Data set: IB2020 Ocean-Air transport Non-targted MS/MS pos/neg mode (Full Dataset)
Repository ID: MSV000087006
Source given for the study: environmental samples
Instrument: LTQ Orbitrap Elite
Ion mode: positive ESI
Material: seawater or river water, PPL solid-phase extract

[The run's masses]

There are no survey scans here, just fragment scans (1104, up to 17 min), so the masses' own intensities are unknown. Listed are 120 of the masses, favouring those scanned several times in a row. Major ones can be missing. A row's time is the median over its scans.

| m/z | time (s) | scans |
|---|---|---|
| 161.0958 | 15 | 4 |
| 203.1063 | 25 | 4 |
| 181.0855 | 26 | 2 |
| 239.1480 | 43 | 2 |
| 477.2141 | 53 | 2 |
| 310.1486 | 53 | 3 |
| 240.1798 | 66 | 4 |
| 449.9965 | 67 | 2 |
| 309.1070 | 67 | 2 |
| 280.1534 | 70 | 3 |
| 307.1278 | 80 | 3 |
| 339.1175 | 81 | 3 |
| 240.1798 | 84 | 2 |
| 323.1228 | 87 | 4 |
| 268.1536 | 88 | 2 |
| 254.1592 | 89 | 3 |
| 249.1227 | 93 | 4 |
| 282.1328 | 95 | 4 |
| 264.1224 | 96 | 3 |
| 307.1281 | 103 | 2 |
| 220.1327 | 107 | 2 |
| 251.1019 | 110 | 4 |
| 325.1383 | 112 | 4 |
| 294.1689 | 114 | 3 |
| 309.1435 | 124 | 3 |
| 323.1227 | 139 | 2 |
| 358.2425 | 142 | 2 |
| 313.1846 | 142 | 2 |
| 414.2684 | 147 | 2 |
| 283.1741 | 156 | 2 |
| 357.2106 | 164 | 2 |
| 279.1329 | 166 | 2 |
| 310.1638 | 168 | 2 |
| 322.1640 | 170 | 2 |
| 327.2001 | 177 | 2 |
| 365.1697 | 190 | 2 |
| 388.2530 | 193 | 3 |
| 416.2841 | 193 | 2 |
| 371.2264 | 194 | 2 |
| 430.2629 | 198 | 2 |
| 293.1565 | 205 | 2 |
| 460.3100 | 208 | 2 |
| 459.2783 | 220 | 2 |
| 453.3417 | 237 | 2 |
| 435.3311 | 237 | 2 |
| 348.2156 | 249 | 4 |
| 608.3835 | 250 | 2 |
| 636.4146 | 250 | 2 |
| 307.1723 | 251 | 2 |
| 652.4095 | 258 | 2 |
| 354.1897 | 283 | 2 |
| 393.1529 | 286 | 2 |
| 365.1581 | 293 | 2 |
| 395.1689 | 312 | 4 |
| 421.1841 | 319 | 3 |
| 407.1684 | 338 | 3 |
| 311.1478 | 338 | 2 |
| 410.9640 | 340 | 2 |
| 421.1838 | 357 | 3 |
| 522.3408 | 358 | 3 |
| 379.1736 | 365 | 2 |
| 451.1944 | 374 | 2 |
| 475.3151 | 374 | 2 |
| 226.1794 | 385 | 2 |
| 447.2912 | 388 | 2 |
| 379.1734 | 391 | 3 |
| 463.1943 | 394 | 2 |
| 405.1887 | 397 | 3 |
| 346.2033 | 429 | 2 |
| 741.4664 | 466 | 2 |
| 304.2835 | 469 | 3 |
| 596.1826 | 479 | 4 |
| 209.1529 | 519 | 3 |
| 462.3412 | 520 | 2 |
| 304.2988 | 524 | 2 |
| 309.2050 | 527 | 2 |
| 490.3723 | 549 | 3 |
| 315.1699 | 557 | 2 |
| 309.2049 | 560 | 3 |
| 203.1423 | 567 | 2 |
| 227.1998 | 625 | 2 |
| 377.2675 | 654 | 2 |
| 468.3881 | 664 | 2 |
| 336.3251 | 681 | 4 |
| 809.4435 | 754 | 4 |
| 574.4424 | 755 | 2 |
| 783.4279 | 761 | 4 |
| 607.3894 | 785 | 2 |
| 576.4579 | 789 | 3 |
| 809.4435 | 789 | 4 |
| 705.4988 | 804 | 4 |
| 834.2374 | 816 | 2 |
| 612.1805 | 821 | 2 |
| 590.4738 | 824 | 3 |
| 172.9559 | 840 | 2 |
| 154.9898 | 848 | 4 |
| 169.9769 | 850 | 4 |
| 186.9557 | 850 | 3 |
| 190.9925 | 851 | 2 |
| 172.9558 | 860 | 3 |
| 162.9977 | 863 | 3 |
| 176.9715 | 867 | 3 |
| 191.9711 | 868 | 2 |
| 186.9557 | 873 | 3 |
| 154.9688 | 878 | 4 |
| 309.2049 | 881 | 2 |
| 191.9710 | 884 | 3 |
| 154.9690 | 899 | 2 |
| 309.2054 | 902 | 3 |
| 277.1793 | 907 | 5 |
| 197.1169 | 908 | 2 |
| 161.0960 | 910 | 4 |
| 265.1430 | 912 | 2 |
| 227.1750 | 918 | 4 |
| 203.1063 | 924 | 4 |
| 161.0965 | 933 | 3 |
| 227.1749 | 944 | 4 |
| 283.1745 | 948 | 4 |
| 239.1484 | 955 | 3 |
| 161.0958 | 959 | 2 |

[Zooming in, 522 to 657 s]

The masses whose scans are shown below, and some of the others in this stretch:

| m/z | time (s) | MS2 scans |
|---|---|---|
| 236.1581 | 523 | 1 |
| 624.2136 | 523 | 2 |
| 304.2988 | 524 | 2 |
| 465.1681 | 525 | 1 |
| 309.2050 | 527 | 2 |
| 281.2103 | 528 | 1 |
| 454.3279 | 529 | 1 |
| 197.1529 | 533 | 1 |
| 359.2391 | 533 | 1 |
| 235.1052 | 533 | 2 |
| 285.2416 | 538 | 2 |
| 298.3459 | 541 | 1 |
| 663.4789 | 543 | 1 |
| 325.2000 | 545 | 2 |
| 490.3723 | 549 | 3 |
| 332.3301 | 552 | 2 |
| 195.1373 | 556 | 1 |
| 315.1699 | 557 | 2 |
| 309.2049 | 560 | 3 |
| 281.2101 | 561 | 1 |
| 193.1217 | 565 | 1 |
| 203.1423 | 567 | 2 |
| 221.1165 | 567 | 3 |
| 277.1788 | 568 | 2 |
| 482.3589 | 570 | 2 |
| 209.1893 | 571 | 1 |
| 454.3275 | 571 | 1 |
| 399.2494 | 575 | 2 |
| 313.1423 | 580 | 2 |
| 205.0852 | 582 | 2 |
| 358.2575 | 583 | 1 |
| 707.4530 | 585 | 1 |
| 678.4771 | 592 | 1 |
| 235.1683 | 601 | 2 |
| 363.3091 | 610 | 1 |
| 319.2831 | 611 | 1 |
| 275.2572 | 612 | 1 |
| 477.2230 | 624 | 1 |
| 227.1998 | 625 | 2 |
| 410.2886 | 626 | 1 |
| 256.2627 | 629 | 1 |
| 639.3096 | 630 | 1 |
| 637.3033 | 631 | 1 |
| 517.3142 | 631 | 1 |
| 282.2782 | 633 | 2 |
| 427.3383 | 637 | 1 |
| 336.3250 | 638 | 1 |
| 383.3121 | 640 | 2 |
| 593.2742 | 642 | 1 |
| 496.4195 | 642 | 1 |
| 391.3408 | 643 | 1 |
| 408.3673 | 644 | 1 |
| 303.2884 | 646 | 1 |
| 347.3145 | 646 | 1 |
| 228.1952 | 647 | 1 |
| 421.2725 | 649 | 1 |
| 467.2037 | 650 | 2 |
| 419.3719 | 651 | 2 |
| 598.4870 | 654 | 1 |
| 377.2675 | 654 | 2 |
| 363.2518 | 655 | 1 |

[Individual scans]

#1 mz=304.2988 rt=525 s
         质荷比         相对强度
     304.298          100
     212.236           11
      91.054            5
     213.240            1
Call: [M]+ of C21H38N: Benzododecinium, CCCCCCCCCCCC[N+](C)(C)Cc1ccccc1, or an isomer much like it. Estimated probability 0.97. Likely class: Benzene and substituted derivatives.
Peak assignments:
- 91.054: C7H7+
- 212.236: C14H30N+ (C7H8 lost)
- 304.298: precursor

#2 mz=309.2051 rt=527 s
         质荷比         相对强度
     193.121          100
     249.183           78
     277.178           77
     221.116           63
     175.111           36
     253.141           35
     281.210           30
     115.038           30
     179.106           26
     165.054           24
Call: Ion formula C18H29O4+; adduct and structure open. Estimated probability 0.93.
Peak assignments:
- 115.038: C5H7O3+
- 165.054: C9H9O3+
- 175.111: C12H15O+
- 179.106: C11H15O2+
- 193.121: C12H17O2+
- 221.116: C13H17O3+ (C5H12O lost)
- 249.183: C16H25O2+ (C2H4O2 lost)
- 253.141: C14H21O4+ (C4H8 lost)
- 277.178: C17H25O3+ (CH4O lost)
- 281.210: C17H29O3+ (CO lost)

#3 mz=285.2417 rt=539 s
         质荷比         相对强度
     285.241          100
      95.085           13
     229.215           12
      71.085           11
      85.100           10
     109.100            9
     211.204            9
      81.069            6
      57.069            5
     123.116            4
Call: Ion formula C17H33O3+; adduct and structure open. Estimated probability 1.00.
Peak assignments:
- 57.069: C4H9+
- 71.085: C5H11+
- 81.069: C6H9+
- 85.100: C6H13+
- 95.085: C7H11+
- 109.100: C8H13+
- 123.116: C9H15+
- 211.204: C14H27O+ (C3H6O2 lost)
- 229.215: C14H29O2+ (C3H4O lost)
- 285.241: precursor

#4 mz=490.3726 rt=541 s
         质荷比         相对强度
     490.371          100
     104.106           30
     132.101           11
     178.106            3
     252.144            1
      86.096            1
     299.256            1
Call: Ion formula C26H52NO7+; adduct and structure open. Estimated probability 0.99.
Peak assignments:
- 104.106: C5H14NO+
- 132.101: C6H14NO2+
- 178.106: C7H16NO4+
- 490.371: precursor

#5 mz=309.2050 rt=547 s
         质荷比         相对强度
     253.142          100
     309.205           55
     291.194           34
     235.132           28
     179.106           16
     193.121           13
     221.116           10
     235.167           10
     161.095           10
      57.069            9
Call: Ion formula C18H29O4+; adduct and structure open. Estimated probability 0.98.
Peak assignments:
- 57.069: C4H9+
- 161.095: C11H13O+
- 179.106: C11H15O2+
- 193.121: C12H17O2+
- 221.116: C13H17O3+ (C5H12O lost)
- 235.132: C14H19O3+ (C4H10O lost)
- 235.167: C15H23O2+ (C3H6O2 lost)
- 253.142: C14H21O4+ (C4H8 lost)
- 291.194: C18H27O3+ (H2O lost)
- 309.205: precursor

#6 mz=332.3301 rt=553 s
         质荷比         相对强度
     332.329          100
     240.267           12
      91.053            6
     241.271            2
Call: [M]+ of C23H42N: Benzyl-dimethyl-tetradecylammonium, CCCCCCCCCCCCCC[N+](C)(C)Cc1ccccc1, or an isomer much like it. Estimated probability 0.97.
Peak assignments:
- 91.053: C7H7+
- 240.267: C16H34N+ (C7H8 lost)
- 332.329: precursor

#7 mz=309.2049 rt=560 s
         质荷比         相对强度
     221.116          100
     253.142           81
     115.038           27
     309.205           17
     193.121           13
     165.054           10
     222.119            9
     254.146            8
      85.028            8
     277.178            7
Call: Likely formula C18H28O4 ([M+H]+, ion C18H29O4+). Estimated probability 0.95.
Peak assignments:
- 85.028: C4H5O2+
- 115.038: C5H7O3+
- 165.054: C9H9O3+
- 193.121: C12H17O2+
- 221.116: C13H17O3+ (C5H12O lost)
- 253.142: C14H21O4+ (C4H8 lost)
- 277.178: C17H25O3+ (CH4O lost)
- 309.205: precursor

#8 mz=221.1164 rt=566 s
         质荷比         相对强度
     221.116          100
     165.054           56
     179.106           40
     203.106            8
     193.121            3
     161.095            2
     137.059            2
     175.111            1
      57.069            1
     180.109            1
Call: Ion formula C13H17O3+; adduct and structure open. Estimated probability 1.00.
Peak assignments:
- 165.054: C9H9O3+ (C4H8 lost)
- 179.106: C11H15O2+ (C2H2O lost)
- 193.121: C12H17O2+ (CO lost)
- 203.106: C13H15O2+ (H2O lost)
- 221.116: precursor

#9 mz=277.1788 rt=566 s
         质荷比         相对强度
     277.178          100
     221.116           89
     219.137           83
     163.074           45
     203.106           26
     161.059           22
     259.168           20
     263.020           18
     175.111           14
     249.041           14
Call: Ion formula C17H25O3+; adduct and structure open. Estimated probability 1.00.
Peak assignments:
- 161.059: C10H9O2+
- 163.074: C10H11O2+
- 175.111: C12H15O+
- 203.106: C13H15O2+ (C4H10O lost)
- 219.137: C14H19O2+ (C3H6O lost)
- 221.116: C13H17O3+ (C4H8 lost)
- 259.168: C17H23O2+ (H2O lost)
- 277.178: precursor

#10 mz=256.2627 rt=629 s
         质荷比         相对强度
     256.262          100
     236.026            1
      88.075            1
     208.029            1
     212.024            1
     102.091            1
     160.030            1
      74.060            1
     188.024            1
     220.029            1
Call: Ion formula probably C16H34NO+. A better scan would help confirm this.

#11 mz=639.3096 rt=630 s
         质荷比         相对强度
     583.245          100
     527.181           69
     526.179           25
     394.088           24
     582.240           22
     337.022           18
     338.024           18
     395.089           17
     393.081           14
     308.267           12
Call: Ion formula probably C33H51O8P2+. The selected precursor is its M+2 isotope peak.

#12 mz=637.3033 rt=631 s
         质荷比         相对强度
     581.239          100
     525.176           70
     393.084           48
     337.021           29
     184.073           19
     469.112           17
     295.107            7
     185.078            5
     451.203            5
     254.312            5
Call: Tentatively CC(C)(C)c1ccc(OP2(=O)OCC3(CO2)COP(=O)(Oc2ccc(C(C)(C)C)cc2C(C)(C)C)OC3)c(C(C)(C)C)c1 (C33H50O8P2, [M+H]+). A better scan would help confirm this. Estimated probability 0.60.
Peak assignments:
- 295.107: C15H20O4P+
- 337.021: C11H15O8P2+
- 393.084: C15H23O8P2+
- 525.176: C25H35O8P2+
- 581.239: C29H43O8P2+ (C4H8 lost)
Candidates for C33H50O8P2 [M+H]+, with the chance of each:
- CC(C)(C)c1ccc(OP2(=O)OCC3(CO2)COP(=O)(Oc2ccc(C(C)(C)C)cc2C(C)(C)C)OC3)c(C(C)(C)C)c1: 0.60
- none of these: 0.40

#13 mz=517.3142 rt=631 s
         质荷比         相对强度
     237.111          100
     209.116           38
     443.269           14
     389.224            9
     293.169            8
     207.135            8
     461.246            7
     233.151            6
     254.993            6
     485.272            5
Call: Ion formula C30H45O7+; adduct and structure open. A better scan would help confirm this. Estimated probability 0.96.
Peak assignments:
- 209.116: C12H17O3+
- 237.111: C13H17O4+

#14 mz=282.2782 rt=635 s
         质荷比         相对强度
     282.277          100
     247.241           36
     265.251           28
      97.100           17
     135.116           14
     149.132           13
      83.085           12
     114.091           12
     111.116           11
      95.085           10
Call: Tentatively the lipid FA 18:1 amide (C18H35NO, [M+H]+). Estimated probability 0.53.
Peak assignments:
- 83.085: C6H11+
- 95.085: C7H11+
- 97.100: C7H13+
- 111.116: C8H15+
- 114.091: C6H12NO+
- 135.116: C10H15+
- 149.132: C11H17+
- 247.241: C18H31+ (H2O + NH3 lost)
- 265.251: C18H33O+ (NH3 lost)
- 282.277: precursor

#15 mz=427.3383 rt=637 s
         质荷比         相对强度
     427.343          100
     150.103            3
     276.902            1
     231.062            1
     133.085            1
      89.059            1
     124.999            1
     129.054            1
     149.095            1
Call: Small ions: 149.095 C10H13O+, 133.085 C6H13O3+, 129.054 C6H9O3+, 89.059 C4H9O2+. Often a marker: 133.085 (polyethylene glycol unit), 89.059 (polyethylene glycol unit); isomers are possible.

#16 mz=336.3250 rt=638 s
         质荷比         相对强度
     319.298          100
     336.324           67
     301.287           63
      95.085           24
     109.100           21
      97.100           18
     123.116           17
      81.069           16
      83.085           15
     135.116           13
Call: Tentatively the lipid FA 22:2 amide (C22H41NO, [M+H]+). Estimated probability 0.63.
Peak assignments:
- 81.069: C6H9+
- 83.085: C6H11+
- 95.085: C7H11+
- 97.100: C7H13+
- 109.100: C8H13+
- 123.116: C9H15+
- 135.116: C10H15+
- 301.287: C22H37+ (H2O + NH3 lost)
- 319.298: C22H39O+ (NH3 lost)
- 336.324: precursor

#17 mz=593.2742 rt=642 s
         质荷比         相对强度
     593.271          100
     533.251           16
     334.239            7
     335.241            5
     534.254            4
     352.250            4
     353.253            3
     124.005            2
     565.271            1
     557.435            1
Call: Ion formula probably C35H37N4O5+. This ion alone may not settle the call. Estimated probability 0.83.
Peak assignments:
- 334.239: C23H30N2+•
- 533.251: C33H33N4O3+ (C2H4O2 lost)
- 593.271: precursor

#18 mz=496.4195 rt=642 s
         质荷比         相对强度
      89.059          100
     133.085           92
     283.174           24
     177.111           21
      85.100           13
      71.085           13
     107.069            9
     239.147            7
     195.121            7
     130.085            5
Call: Likely formula C26H54O7 ([M+NH4]+, ion C26H58NO7+). Estimated probability 0.88.
Peak assignments:
- 71.085: C5H11+
- 85.100: C6H13+
- 107.069: C4H11O3+
- 195.121: C8H19O5+
- 239.147: C10H23O6+
- 283.174: C12H27O7+

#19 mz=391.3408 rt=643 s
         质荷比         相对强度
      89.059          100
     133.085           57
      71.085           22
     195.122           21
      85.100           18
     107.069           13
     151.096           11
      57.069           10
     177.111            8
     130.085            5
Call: Tentatively 2-[2-[2-(2-tetradecoxyethoxy)ethoxy]ethoxy]ethanol, CCCCCCCCCCCCCCOCCOCCOCCOCCO or a related isomer (C22H46O5, [M+H]+). Estimated probability 0.64. Likely class: Organooxygen compounds.
Peak assignments:
- 57.069: C4H9+
- 71.085: C5H11+
- 85.100: C6H13+
- 107.069: C4H11O3+
- 151.096: C6H15O4+
- 195.122: C8H19O5+

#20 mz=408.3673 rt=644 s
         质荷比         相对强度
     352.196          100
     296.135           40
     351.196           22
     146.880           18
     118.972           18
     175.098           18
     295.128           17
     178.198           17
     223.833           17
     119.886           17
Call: Ion formula C22H50NO5+; adduct and structure open. A better scan would help confirm this.

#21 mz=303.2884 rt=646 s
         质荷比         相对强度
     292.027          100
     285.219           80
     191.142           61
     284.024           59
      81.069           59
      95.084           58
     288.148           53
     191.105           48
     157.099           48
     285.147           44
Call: Ion formula C18H39O3+; adduct and structure open. A better scan would help confirm this.

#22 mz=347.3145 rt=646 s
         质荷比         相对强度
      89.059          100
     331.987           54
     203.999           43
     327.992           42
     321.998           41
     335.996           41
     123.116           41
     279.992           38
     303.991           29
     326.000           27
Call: Ion formula C20H43O4+; adduct and structure open. A better scan would help confirm this.

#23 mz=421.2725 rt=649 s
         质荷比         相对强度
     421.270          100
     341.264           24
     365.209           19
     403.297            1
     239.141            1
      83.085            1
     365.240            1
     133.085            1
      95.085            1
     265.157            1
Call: Ion formula probably C28H37O3+. A better scan would help confirm this.

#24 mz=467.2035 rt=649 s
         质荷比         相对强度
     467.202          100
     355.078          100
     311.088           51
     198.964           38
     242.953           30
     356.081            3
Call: Candidate ion formulas, none certain: C19H35N2O9S+, score 0.27.

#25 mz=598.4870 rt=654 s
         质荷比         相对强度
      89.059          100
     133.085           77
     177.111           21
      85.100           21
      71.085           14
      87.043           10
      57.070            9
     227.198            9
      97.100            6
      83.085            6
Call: Tentatively CCCCCCCCCCCCCCCOCCOCCOCCOCCOCCOCCOCCOCCO or a related isomer (C31H64O9, [M+NH4]+). Estimated probability 0.62. Likely class: Organooxygen compounds.
Peak assignments:
- 57.070: C4H9+
- 71.085: C5H11+
- 83.085: C6H11+
- 85.100: C6H13+
- 87.043: C4H7O2+
- 97.100: C7H13+
- 227.198: C14H27O2+

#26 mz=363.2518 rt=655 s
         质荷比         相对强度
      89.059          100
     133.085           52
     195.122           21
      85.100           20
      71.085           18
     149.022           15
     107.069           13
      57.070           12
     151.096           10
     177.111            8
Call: Likely formula C22H34O4 ([M+H]+, ion C22H35O4+). A better scan would help confirm this. Estimated probability 0.86.
Peak assignments:
- 57.070: C4H9+
- 71.085: C5H11+
- 85.100: C6H13+
- 107.069: C4H11O3+
- 149.022: C8H5O3+
- 151.096: C6H15O4+
Candidates for C22H34O4 [M+H]+, with the chance of each:
- CC(=O)OC1CCCC2C1CCC1C2CCC2(C)C(OC(C)=O)CCC12: 0.07
- CC(=O)OC1CCC2C(CCC3C2CCC2(C)C(OC(C)=O)CCC32)C1: 0.05
- bis[(1R,2R,4S)-1,3,3-trimethyl-2-bicyclo[2.2.1]heptanyl], CC12CCC(C1)C(C)(C)C2OC(=O)C(=O)OC1C2(C)CCC(C2)C1(C)C: 0.03
- none of these: 0.85

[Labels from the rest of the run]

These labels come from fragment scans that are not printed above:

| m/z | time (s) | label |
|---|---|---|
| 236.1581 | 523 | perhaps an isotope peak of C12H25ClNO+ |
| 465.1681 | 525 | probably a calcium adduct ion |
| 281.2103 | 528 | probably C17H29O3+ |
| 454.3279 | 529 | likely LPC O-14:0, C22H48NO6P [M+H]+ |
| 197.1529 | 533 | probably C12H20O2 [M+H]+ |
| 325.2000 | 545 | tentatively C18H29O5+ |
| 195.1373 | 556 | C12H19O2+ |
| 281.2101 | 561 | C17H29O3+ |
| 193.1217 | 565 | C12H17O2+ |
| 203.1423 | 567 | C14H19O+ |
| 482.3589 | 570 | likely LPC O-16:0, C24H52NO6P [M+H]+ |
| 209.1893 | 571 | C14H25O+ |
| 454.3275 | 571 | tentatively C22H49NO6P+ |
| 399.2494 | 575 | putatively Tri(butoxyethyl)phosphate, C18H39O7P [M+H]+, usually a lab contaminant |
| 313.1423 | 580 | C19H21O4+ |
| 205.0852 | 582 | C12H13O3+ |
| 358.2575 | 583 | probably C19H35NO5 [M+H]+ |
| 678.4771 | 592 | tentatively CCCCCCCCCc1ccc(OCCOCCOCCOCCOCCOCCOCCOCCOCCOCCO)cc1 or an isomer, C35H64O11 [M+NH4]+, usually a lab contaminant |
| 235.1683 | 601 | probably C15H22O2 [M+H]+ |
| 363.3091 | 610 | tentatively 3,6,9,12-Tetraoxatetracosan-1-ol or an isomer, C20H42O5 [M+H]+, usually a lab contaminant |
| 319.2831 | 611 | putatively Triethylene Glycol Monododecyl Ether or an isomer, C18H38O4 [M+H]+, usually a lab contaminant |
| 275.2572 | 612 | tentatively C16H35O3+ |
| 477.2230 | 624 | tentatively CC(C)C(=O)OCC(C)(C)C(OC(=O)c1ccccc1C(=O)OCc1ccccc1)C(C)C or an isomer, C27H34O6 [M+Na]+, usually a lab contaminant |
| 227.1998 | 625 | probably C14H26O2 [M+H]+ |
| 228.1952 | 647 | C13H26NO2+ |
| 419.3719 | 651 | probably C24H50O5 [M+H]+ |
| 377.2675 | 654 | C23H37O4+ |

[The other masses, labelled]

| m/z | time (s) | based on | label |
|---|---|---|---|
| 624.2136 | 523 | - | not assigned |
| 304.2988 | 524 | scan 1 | Benzododecinium or an isomer, C21H38N [M]+, usually a lab contaminant |
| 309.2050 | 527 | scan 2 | C18H29O4+ |
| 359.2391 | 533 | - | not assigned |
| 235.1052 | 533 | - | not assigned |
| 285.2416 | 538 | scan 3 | C17H33O3+ |
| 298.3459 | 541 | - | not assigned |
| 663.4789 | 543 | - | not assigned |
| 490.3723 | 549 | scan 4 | C26H52NO7+ |
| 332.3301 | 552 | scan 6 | Benzyl-dimethyl-tetradecylammonium or an isomer, C23H42N [M]+, usually a lab contaminant |
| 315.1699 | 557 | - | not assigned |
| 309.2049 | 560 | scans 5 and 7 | probably C18H28O4 [M+H]+ |
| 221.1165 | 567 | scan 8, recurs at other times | C13H17O3+ (perhaps background, or a peak's tail) |
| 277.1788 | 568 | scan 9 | C17H25O3+ |
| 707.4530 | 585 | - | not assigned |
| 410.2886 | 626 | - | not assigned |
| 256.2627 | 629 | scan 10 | tentatively C16H34NO+ |
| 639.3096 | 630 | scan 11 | perhaps an isotope peak of C33H51O8P2+ |
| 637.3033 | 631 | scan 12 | tentatively CC(C)(C)c1ccc(OP2(=O)OCC3(CO2)COP(=O)(Oc2ccc(C(C)(C)C)cc2C(C)(C)C)OC3)c(C(C)(C)C)c1, C33H50O8P2 [M+H]+, usually a lab contaminant |
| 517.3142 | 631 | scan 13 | probably C30H45O7+ |
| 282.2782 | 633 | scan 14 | tentatively FA 18:1 amide, C18H35NO [M+H]+, usually a lab contaminant |
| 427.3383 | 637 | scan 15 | not assigned |
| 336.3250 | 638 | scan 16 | tentatively FA 22:2 amide, C22H41NO [M+H]+, usually a lab contaminant |
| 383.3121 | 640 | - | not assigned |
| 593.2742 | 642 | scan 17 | tentatively C35H37N4O5+ |
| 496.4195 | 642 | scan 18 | probably C26H54O7 [M+NH4]+ |
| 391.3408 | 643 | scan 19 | tentatively 2-[2-[2-(2-tetradecoxyethoxy)ethoxy]ethoxy]ethanol or an isomer, C22H46O5 [M+H]+, usually a lab contaminant |
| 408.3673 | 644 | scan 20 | probably C22H50NO5+ |
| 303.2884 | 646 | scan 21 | probably C18H39O3+ |
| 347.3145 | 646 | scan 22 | probably C20H43O4+ |
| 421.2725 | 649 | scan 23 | tentatively C28H37O3+ |
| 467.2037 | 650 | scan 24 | not assigned |
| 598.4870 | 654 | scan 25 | tentatively CCCCCCCCCCCCCCCOCCOCCOCCOCCOCCOCCOCCOCCO or an isomer, C31H64O9 [M+NH4]+, usually a lab contaminant |
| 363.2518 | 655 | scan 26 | probably C22H34O4 [M+H]+ |